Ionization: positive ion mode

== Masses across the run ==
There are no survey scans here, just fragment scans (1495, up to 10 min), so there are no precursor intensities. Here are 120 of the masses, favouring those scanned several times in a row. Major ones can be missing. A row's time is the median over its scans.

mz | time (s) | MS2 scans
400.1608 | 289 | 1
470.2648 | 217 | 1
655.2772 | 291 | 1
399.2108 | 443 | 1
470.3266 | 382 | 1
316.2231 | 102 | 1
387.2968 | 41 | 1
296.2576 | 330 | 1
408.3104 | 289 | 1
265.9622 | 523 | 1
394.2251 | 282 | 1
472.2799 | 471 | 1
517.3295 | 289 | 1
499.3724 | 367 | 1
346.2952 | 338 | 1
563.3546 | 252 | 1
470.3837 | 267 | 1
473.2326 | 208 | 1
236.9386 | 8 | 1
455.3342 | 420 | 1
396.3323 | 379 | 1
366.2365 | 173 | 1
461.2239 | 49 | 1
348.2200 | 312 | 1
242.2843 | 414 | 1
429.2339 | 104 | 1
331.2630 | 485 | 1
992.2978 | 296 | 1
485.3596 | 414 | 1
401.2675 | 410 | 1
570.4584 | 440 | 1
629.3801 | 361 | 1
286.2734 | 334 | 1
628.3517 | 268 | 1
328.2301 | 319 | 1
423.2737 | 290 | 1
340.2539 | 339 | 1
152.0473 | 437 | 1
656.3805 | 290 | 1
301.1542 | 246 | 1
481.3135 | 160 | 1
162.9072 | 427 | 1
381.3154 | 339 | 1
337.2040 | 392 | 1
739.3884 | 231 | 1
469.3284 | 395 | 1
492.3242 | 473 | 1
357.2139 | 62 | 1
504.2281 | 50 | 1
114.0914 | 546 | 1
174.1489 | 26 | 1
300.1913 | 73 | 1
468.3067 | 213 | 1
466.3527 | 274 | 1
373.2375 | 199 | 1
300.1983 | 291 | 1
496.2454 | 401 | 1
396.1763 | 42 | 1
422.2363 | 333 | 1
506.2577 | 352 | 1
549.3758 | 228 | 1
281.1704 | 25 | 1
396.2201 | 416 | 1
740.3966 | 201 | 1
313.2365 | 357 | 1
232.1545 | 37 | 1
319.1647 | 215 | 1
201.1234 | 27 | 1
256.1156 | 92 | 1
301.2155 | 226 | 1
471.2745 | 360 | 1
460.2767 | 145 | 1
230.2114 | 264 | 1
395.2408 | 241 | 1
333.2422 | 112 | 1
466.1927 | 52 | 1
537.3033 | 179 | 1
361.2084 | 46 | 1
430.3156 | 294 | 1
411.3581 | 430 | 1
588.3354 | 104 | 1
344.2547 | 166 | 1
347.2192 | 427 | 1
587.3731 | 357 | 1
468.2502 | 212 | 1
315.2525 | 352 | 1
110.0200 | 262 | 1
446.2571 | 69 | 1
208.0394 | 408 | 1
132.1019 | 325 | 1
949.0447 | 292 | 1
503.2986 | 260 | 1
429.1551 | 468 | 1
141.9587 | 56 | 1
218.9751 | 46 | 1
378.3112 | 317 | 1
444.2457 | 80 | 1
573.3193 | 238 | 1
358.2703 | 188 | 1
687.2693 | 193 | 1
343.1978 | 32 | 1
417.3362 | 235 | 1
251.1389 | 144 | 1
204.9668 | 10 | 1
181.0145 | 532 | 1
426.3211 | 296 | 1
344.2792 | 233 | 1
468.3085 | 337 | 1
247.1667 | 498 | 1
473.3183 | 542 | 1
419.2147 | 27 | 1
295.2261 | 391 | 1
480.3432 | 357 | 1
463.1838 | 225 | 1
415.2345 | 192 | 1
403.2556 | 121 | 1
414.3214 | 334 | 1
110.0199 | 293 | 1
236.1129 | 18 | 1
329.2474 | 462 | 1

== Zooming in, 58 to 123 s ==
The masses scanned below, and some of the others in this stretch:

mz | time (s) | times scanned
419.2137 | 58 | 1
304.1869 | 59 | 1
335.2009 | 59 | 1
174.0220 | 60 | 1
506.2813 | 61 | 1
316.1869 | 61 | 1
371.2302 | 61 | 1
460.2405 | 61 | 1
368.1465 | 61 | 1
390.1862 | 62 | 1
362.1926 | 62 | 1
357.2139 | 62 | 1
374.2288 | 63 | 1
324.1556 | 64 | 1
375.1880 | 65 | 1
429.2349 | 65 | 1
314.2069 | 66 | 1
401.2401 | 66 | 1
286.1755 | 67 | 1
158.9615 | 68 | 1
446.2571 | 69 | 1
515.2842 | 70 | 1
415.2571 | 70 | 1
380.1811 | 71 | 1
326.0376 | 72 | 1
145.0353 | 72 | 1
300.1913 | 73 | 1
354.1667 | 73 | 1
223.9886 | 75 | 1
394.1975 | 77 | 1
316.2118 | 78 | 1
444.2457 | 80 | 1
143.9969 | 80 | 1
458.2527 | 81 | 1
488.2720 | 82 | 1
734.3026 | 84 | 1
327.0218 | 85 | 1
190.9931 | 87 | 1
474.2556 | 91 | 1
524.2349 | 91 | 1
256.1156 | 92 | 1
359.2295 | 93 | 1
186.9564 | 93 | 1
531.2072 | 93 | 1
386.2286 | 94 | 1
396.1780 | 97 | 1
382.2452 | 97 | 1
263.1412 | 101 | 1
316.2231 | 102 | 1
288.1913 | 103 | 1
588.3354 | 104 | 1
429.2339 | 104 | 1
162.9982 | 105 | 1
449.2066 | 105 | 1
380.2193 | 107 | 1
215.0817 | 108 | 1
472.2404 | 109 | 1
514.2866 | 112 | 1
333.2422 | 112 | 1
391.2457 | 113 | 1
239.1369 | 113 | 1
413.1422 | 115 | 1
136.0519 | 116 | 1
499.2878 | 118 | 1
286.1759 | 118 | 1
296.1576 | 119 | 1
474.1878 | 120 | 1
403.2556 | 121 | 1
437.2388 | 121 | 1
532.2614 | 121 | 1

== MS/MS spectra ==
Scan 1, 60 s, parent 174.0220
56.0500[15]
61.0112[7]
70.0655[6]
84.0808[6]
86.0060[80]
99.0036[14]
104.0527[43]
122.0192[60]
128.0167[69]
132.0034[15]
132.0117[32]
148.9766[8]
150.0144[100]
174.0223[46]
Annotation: Ion formula C6H8NO3S+; adduct and structure open.

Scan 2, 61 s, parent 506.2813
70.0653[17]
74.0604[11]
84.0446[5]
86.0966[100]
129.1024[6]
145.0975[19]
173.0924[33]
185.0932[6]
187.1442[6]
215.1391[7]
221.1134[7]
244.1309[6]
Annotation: Formula candidates: C21H40N5O9+ 0.13. Low-mass fragments fit 173.0924 C7H13N2O3+, 145.0975 C6H13N2O2+, 129.1024 C6H13N2O+, 86.0966 C5H12N+, 84.0446 C4H6NO+, 74.0604 C3H8NO+, 70.0653 C4H8N+. Commonly read as 86.0966 (leucine or isoleucine immonium), 70.0653 (proline immonium), though other structures fit.

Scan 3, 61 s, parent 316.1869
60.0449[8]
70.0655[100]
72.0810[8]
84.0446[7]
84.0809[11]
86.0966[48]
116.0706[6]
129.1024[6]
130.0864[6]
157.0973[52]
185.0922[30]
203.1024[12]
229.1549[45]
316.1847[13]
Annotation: Tentatively Ser-Pro-Ile, CCC(C)C(NC(=O)C1CCCN1C(=O)C(N)CO)C(=O)O or a related isomer (C14H25N3O5, [M+H]+).
Assigned peaks:
316.1847: precursor
229.1549: C11H21N2O3+ (loss of C3H5NO2)
203.1024: C8H15N2O4+
185.0922: C8H13N2O3+
157.0973: C7H13N2O2+
130.0864: C6H12NO2+
129.1024: C6H13N2O+
116.0706: C5H10NO2+
86.0966: C5H12N+
84.0809: C5H10N+
84.0446: C4H6NO+
72.0810: C4H10N+
70.0655: C4H8N+
60.0449: C2H6NO+

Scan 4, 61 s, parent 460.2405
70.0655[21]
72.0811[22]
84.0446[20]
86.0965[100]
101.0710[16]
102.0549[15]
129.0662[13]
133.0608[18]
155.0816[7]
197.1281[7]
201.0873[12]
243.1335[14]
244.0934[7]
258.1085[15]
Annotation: C19H34N5O8+; most likely C19H33N5O8 as [M+H]+. No structure assigned.
Assigned peaks:
258.1085: C10H16N3O5+
244.0934: C9H14N3O5+
243.1335: C11H19N2O4+
201.0873: C8H13N2O4+
197.1281: C10H17N2O2+
155.0816: C7H11N2O2+
133.0608: C4H9N2O3+
129.0662: C5H9N2O2+
102.0549: C4H8NO2+
101.0710: C4H9N2O+
86.0965: C5H12N+
84.0446: C4H6NO+
72.0811: C4H10N+
70.0655: C4H8N+

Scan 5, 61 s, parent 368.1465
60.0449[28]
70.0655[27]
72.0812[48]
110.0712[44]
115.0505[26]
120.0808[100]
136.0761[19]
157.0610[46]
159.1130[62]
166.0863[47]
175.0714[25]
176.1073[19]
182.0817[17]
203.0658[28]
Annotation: Tentatively Ser-Asp-Phe, NC(CO)C(=O)NC(CC(=O)O)C(=O)NC(Cc1ccccc1)C(=O)O or a related isomer (C16H21N3O7, [M+H]+). Class: Polypeptides.
Structure candidates for C16H21N3O7 [M+H]+, most likely first:
0.35 Ser-Asp-Phe, NC(CO)C(=O)NC(CC(=O)O)C(=O)NC(Cc1ccccc1)C(=O)O
0.65 not listed
Assigned peaks:
203.0658: C7H11N2O5+
182.0817: C9H12NO3+
176.1073: C11H14NO+
175.0714: C6H11N2O4+
166.0863: C9H12NO2+
159.1130: C7H15N2O2+
157.0610: C6H9N2O3+
136.0761: C8H10NO+
120.0808: C8H10N+
115.0505: C4H7N2O2+
110.0712: C5H8N3+
72.0812: C4H10N+
70.0655: C4H8N+
60.0449: C2H6NO+

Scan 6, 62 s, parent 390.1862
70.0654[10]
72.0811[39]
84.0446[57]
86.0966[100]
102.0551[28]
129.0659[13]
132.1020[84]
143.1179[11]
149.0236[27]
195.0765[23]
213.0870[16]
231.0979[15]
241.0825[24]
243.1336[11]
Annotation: Tentatively Glu-Glu-Ile, CCC(C)C(NC(=O)C(CCC(=O)O)NC(=O)C(N)CCC(=O)O)C(=O)O or a related isomer (C16H27N3O8, [M+H]+).
Structure candidates for C16H27N3O8 [M+H]+, most likely first:
0.11 Glu-Glu-Ile, CCC(C)C(NC(=O)C(CCC(=O)O)NC(=O)C(N)CCC(=O)O)C(=O)O
0.08 Glu-Glu-Leu, CC(C)CC(NC(=O)C(CCC(=O)O)NC(=O)C(N)CCC(=O)O)C(=O)O
0.81 not listed
Assigned peaks:
243.1336: C11H19N2O4+
241.0825: C10H13N2O5+
231.0979: C9H15N2O5+
213.0870: C9H13N2O4+
195.0765: C9H11N2O3+
149.0236: C8H5O3+
143.1179: C7H15N2O+
132.1020: C6H14NO2+
129.0659: C5H9N2O2+
102.0551: C4H8NO2+
86.0966: C5H12N+
84.0446: C4H6NO+
72.0811: C4H10N+
70.0654: C4H8N+

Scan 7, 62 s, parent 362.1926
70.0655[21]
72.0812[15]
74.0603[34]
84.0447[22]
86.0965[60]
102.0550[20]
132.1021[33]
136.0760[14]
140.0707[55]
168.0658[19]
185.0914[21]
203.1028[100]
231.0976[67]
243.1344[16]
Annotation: C15H28N3O7+; most likely C15H27N3O7 as [M+H]+. No structure assigned.
Structure candidates for C15H27N3O7 [M+H]+, most likely first:
0.25 Thr-Glu-Leu, CC(C)CC(NC(=O)C(CCC(=O)O)NC(=O)C(N)C(C)O)C(=O)O
0.09 Thr-Glu-Ile, CCC(C)C(NC(=O)C(CCC(=O)O)NC(=O)C(N)C(C)O)C(=O)O
0.66 not listed
Assigned peaks:
243.1344: C11H19N2O4+
231.0976: C9H15N2O5+
203.1028: C8H15N2O4+
185.0914: C8H13N2O3+
168.0658: C8H10NO3+
140.0707: C7H10NO2+
136.0760: C8H10NO+
132.1021: C6H14NO2+
102.0550: C4H8NO2+
86.0965: C5H12N+
84.0447: C4H6NO+
74.0603: C3H8NO+
72.0812: C4H10N+
70.0655: C4H8N+

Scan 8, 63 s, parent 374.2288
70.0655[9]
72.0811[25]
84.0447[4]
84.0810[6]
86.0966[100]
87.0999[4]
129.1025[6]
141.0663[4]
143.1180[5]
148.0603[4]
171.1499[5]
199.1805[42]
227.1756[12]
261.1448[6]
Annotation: Tentatively Ile-Ile-Glu, CCC(C)C(N)C(=O)NC(C(=O)NC(CCC(=O)O)C(=O)O)C(C)CC or a related isomer (C17H31N3O6, [M+H]+).
Structure candidates for C17H31N3O6 [M+H]+, most likely first:
0.16 Ile-Ile-Glu, CCC(C)C(N)C(=O)NC(C(=O)NC(CCC(=O)O)C(=O)O)C(C)CC
0.10 Leu-Leu-Glu, CC(C)CC(N)C(=O)NC(CC(C)C)C(=O)NC(CCC(=O)O)C(=O)O
0.07 Ile-Leu-Glu, CCC(C)C(N)C(=O)NC(CC(C)C)C(=O)NC(CCC(=O)O)C(=O)O
0.05 Leu-Ile-Glu, CCC(C)C(NC(=O)C(N)CC(C)C)C(=O)NC(CCC(=O)O)C(=O)O
0.62 not listed
Assigned peaks:
261.1448: C11H21N2O5+
227.1756: C12H23N2O2+
199.1805: C11H23N2O+
171.1499: C9H19N2O+
148.0603: C5H10NO4+
143.1180: C7H15N2O+
141.0663: C6H9N2O2+
129.1025: C6H13N2O+
86.0966: C5H12N+
84.0810: C5H10N+
84.0447: C4H6NO+
72.0811: C4H10N+
70.0655: C4H8N+

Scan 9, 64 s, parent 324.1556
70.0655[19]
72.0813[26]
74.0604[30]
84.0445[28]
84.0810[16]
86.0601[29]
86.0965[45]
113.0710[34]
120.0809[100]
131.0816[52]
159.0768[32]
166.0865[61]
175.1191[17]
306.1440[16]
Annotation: Tentatively Gly-Thr-Phe, CC(O)C(NC(=O)CN)C(=O)NC(Cc1ccccc1)C(=O)O or a related isomer (C15H21N3O5, [M+H]+).
Assigned peaks:
306.1440: C15H20N3O4+ (loss of H2O)
166.0865: C9H12NO2+
159.0768: C6H11N2O3+
131.0816: C5H11N2O2+
120.0809: C8H10N+
113.0710: C5H9N2O+
86.0965: C5H12N+
86.0601: C4H8NO+
84.0810: C5H10N+
84.0445: C4H6NO+
74.0604: C3H8NO+
72.0813: C4H10N+
70.0655: C4H8N+

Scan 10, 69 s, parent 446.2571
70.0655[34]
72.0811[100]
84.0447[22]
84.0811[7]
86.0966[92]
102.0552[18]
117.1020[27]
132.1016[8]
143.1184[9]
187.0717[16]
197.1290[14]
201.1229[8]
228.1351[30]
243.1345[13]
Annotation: Low-mass fragments fit 143.1184 C7H15N2O+, 117.1020 C5H13N2O+, 102.0552 C4H8NO2+, 86.0966 C5H12N+, 84.0811 C5H10N+, 84.0447 C4H6NO+, 72.0811 C4H10N+, 70.0655 C4H8N+. Commonly read as 86.0966 (leucine or isoleucine immonium), 84.0447 (glutamate or glutamine fragment), 70.0655 (proline immonium), though other structures fit.

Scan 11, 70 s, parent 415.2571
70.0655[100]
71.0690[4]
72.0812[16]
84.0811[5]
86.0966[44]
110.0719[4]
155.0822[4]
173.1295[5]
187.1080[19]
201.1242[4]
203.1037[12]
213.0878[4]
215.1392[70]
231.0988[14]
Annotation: Low-mass fragments fit 86.0966 C5H12N+, 84.0811 C5H10N+, 72.0812 C4H10N+, 70.0655 C4H8N+. Commonly read as 86.0966 (leucine or isoleucine immonium), 70.0655 (proline immonium), though other structures fit.

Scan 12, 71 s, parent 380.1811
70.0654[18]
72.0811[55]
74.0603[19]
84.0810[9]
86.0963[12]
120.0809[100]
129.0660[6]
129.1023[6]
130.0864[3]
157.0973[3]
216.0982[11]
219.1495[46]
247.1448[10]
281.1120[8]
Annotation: Tentatively Val-Phe-Asp, CC(C)C(N)C(=O)NC(Cc1ccccc1)C(=O)NC(CC(=O)O)C(=O)O or a related isomer (C18H25N3O6, [M+H]+). Class: Polypeptides.
Assigned peaks:
247.1448: C14H19N2O2+
219.1495: C13H19N2O+
216.0982: C8H14N3O4+
129.1023: C6H13N2O+
129.0660: C5H9N2O2+
120.0809: C8H10N+
86.0963: C5H12N+
84.0810: C5H10N+
74.0603: C3H8NO+
72.0811: C4H10N+
70.0654: C4H8N+

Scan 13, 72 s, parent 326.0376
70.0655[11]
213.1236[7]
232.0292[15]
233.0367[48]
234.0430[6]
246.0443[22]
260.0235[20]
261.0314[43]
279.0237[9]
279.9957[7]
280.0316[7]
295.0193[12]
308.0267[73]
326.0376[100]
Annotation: Likely Urothion, CSc1c(C(O)CO)sc2nc3nc(N)[nH]c(=O)c3nc12 (C11H11N5O3S2, [M+H]+). Class: Pteridines and derivatives.
Structure candidates for C11H11N5O3S2 [M+H]+, most likely first:
0.77 Urothion, CSc1c(C(O)CO)sc2nc3nc(N)[nH]c(=O)c3nc12
0.23 not listed
Assigned peaks:
326.0376: precursor
308.0267: C11H10N5O2S2+ (loss of H2O)
295.0193: C10H9N5O2S2+•
280.0316: C10H10N5OS2+ (loss of CH2O2)
279.9957: C9H6N5O2S2+ (loss of C2H6O)
279.0237: C10H9N5OS2+•
261.0314: C10H7N5O2S+•
260.0235: C10H6N5O2S+
246.0443: C10H8N5OS+ (loss of CH4O2S)
233.0367: C9H7N5OS+•
232.0292: C9H6N5OS+ (loss of C2H6O2S)
70.0655: C4H8N+

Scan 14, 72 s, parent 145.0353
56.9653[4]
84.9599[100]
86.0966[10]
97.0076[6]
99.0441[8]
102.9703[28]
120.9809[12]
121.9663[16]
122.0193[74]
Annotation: Low-mass fragments fit 99.0441 C5H7O2+.

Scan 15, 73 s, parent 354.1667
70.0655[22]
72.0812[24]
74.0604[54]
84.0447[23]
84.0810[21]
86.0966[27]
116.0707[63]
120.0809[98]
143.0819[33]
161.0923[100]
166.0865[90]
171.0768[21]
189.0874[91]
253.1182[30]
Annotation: Likely Ser-Thr-Phe, CC(O)C(NC(=O)C(N)CO)C(=O)NC(Cc1ccccc1)C(=O)O or a close isomer (C16H23N3O6, [M+H]+). Class: Polypeptides.
Assigned peaks:
253.1182: C12H17N2O4+
189.0874: C7H13N2O4+
171.0768: C7H11N2O3+
166.0865: C9H12NO2+
161.0923: C6H13N2O3+
143.0819: C6H11N2O2+
120.0809: C8H10N+
116.0707: C5H10NO2+
86.0966: C5H12N+
84.0810: C5H10N+
84.0447: C4H6NO+
74.0604: C3H8NO+
72.0812: C4H10N+
70.0655: C4H8N+

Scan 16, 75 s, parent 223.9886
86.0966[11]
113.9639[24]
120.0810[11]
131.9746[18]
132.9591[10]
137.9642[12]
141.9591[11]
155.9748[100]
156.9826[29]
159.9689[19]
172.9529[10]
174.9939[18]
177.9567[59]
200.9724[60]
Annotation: Reads as inorganic or metal-containing ion.

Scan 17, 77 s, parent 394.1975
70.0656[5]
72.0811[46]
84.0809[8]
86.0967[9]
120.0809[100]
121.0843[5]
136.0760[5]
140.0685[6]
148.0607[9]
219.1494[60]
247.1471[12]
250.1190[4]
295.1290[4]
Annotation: Tentatively Val-Phe-Glu, CC(C)C(N)C(=O)NC(Cc1ccccc1)C(=O)NC(CCC(=O)O)C(=O)O or a related isomer (C19H27N3O6, [M+H]+).
Assigned peaks:
219.1494: C13H19N2O+
148.0607: C5H10NO4+
136.0760: C8H10NO+
120.0809: C8H10N+
86.0967: C5H12N+
84.0809: C5H10N+
72.0811: C4H10N+
70.0656: C4H8N+

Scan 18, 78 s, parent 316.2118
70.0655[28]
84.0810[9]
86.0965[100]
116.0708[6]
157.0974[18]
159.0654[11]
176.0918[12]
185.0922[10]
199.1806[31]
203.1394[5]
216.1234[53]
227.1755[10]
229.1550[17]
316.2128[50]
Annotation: Tentatively COC(=O)CCC(=O)OCCN1C(C)(C)CC(O)CC1(C)C (C16H29NO5, [M+H]+).
Structure candidates for C16H29NO5 [M+H]+, most likely first:
0.55 COC(=O)CCC(=O)OCCN1C(C)(C)CC(O)CC1(C)C
0.04 C=C(CC(=O)OC)OOCCN1C(C)(C)CC(O)CC1(C)C
0.41 not listed
Assigned peaks:
316.2128: precursor
216.1234: C10H18NO4+
176.0918: C7H14NO4+
159.0654: C7H11O4+
116.0708: C5H10NO2+
86.0965: C5H12N+
84.0810: C5H10N+
70.0655: C4H8N+

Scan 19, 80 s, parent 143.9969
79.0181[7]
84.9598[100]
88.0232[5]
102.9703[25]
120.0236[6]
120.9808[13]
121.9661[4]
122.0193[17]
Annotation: Reads as inorganic or metal-containing ion.

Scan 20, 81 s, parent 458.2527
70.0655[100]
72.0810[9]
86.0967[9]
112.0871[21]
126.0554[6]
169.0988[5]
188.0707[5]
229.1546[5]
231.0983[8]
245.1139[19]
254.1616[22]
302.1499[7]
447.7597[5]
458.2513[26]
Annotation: Low-mass fragments fit 126.0554 C6H8NO2+, 112.0871 C5H10N3+, 86.0967 C5H12N+, 72.0810 C4H10N+, 70.0655 C4H8N+. Commonly read as 70.0655 (proline immonium), though other structures fit.

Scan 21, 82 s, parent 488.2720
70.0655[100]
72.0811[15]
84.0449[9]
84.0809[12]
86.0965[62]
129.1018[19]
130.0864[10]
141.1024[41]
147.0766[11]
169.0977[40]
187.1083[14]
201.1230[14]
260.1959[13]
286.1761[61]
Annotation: C21H38N5O8+; most likely C21H37N5O8 as [M+H]+. No structure assigned. A better scan would help confirm this.
Assigned peaks:
286.1761: C13H24N3O4+
201.1230: C9H17N2O3+
187.1083: C8H15N2O3+
169.0977: C8H13N2O2+
147.0766: C5H11N2O3+
141.1024: C7H13N2O+
130.0864: C6H12NO2+
129.1018: C6H13N2O+
86.0965: C5H12N+
84.0809: C5H10N+
84.0449: C4H6NO+
72.0811: C4H10N+
70.0655: C4H8N+

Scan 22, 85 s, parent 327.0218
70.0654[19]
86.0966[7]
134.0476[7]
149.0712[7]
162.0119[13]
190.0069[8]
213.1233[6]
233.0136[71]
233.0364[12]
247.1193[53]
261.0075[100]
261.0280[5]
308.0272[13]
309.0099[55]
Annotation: Best ion formula, uncertain: C11H11N4O4S2+.
Structure candidates for C11H10N4O4S2 [M+H]+, most likely first:
0.24 Hirudonucleodisulfide b, CSc1c(C(O)CO)sc2nc3[nH]c(=O)[nH]c(=O)c3nc12
0.76 not listed
Assigned peaks:
233.0136: C9H5N4O2S+ (loss of C2H6O2S)
162.0119: C7H4N3S+
149.0712: C8H9N2O+

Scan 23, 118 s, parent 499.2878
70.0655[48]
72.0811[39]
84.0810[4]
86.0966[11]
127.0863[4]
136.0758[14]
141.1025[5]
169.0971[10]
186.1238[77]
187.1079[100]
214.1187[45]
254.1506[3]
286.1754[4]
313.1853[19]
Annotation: Best ion formula, uncertain: C22H39N6O7+. This spectrum alone may not be enough to confirm it.
Assigned peaks:
286.1754: C13H24N3O4+
214.1187: C9H16N3O3+
187.1079: C8H15N2O3+
186.1238: C8H16N3O2+
169.0971: C8H13N2O2+
141.1025: C7H13N2O+
136.0758: C8H10NO+
86.0966: C5H12N+
72.0811: C4H10N+
70.0655: C4H8N+

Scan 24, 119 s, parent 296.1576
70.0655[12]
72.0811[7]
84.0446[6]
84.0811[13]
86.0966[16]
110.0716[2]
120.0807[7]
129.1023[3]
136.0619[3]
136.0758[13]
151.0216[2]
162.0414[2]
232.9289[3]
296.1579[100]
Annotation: Best ion formula, uncertain: C12H23N3NaO4+. Another ion of the same compound would help confirm this.
Assigned peaks:
296.1579: precursor
136.0758: C8H10NO+
129.1023: C6H13N2O+
120.0807: C8H10N+
110.0716: C5H8N3+
86.0966: C5H12N+
84.0811: C5H10N+
84.0446: C4H6NO+
72.0811: C4H10N+
70.0655: C4H8N+

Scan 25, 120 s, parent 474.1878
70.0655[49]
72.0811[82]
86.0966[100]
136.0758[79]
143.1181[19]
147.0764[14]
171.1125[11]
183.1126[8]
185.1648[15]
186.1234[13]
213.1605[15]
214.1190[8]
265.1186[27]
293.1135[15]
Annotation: Low-mass fragments fit 147.0764 C5H11N2O3+, 143.1181 C7H15N2O+, 136.0758 C8H10NO+, 86.0966 C5H12N+, 72.0811 C4H10N+, 70.0655 C4H8N+. Commonly read as 136.0758 (tyrosine immonium), 86.0966 (leucine or isoleucine immonium), 70.0655 (proline immonium), though other structures fit.

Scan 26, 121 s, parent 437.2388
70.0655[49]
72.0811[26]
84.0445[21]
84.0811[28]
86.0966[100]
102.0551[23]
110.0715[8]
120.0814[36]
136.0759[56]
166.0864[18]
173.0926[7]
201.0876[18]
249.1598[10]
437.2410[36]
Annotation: Formula candidates: C21H33N4O6+ 0.20. Low-mass fragments fit 173.0926 C7H13N2O3+, 136.0759 C8H10NO+, 120.0814 C8H10N+, 110.0715 C5H8N3+, 102.0551 C4H8NO2+, 86.0966 C5H12N+, 84.0811 C5H10N+, 84.0445 C4H6NO+, 72.0811 C4H10N+, 70.0655 C4H8N+. Commonly read as 136.0759 (tyrosine immonium), 120.0814 (phenylalanine immonium), 86.0966 (leucine or isoleucine immonium), though other structures fit.

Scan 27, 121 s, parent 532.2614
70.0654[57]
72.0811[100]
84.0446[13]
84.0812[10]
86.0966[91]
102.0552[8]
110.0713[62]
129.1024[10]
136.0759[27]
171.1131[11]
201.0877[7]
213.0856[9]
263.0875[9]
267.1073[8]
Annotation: Formula candidates: C22H38N5O10+ 0.20. Low-mass fragments fit 171.1131 C8H15N2O2+, 136.0759 C8H10NO+, 129.1024 C6H13N2O+, 110.0713 C5H8N3+, 102.0552 C4H8NO2+, 86.0966 C5H12N+, 84.0812 C5H10N+, 84.0446 C4H6NO+, 72.0811 C4H10N+, 70.0654 C4H8N+. Commonly read as 136.0759 (tyrosine immonium), 110.0713 (histidine immonium), 86.0966 (leucine or isoleucine immonium), though other structures fit.

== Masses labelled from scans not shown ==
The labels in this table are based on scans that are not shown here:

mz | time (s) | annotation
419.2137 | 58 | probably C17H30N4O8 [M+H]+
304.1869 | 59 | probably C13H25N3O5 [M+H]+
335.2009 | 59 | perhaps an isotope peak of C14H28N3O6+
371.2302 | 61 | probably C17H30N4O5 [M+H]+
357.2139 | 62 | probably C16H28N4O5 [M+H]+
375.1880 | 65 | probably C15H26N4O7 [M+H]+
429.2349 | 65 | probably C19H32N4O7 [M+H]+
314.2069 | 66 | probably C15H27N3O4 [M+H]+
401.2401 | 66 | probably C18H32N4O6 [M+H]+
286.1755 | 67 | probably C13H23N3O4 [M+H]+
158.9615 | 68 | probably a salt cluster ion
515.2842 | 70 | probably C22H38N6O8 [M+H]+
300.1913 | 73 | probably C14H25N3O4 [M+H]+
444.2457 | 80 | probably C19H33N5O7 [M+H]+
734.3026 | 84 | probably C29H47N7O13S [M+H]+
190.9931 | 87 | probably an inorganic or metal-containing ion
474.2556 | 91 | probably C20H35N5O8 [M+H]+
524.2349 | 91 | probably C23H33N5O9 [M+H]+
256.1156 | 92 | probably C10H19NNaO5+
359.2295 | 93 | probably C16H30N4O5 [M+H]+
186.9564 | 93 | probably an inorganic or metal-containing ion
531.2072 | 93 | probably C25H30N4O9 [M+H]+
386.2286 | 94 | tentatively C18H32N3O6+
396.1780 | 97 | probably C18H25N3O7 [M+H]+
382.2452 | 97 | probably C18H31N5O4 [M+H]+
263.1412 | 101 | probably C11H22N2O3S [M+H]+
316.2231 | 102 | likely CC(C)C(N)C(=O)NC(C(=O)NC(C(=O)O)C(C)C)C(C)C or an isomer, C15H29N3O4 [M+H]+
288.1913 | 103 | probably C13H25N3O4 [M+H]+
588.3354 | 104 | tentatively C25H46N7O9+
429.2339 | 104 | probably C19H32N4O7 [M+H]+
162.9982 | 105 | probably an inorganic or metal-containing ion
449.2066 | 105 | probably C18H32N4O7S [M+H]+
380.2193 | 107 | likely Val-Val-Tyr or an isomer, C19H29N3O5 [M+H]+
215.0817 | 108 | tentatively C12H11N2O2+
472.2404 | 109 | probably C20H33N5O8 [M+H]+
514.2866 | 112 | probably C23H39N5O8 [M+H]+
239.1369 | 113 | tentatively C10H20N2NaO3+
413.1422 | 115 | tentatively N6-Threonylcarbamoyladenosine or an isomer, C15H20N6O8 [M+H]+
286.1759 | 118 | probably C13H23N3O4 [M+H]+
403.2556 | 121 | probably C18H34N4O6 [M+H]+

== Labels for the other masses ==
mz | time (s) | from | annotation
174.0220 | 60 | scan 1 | probably C6H8NO3S+
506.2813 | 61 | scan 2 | unknown
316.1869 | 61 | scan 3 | tentatively Ser-Pro-Ile or an isomer, C14H25N3O5 [M+H]+
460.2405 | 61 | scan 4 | probably C19H33N5O8 [M+H]+
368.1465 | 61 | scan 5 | tentatively Ser-Asp-Phe or an isomer, C16H21N3O7 [M+H]+
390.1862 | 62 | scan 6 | tentatively Glu-Glu-Ile or an isomer, C16H27N3O8 [M+H]+
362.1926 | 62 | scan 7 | probably C15H27N3O7 [M+H]+
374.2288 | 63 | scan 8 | tentatively Ile-Ile-Glu or an isomer, C17H31N3O6 [M+H]+
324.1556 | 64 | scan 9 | tentatively Gly-Thr-Phe or an isomer, C15H21N3O5 [M+H]+
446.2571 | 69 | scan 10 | unknown
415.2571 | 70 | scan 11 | unknown
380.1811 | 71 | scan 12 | tentatively Val-Phe-Asp or an isomer, C18H25N3O6 [M+H]+
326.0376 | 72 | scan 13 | likely Urothion, C11H11N5O3S2 [M+H]+
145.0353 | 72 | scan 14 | unknown
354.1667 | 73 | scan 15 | likely Ser-Thr-Phe or an isomer, C16H23N3O6 [M+H]+
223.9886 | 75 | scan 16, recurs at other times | probably an inorganic or metal-containing ion (perhaps background, or a peak's tail)
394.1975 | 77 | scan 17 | tentatively Val-Phe-Glu or an isomer, C19H27N3O6 [M+H]+
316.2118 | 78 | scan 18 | tentatively COC(=O)CCC(=O)OCCN1C(C)(C)CC(O)CC1(C)C, C16H29NO5 [M+H]+, usually a lab contaminant
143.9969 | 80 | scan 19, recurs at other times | probably an inorganic or metal-containing ion (perhaps background, or a peak's tail)
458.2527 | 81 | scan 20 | unknown
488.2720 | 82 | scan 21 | probably C21H37N5O8 [M+H]+
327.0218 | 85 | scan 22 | tentatively C11H11N4O4S2+
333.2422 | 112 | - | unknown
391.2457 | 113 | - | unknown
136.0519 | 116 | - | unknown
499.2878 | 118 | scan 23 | tentatively C22H39N6O7+
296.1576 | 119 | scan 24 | tentatively C12H23N3NaO4+
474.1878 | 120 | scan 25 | unknown
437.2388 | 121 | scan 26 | unknown
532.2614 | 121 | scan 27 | unknown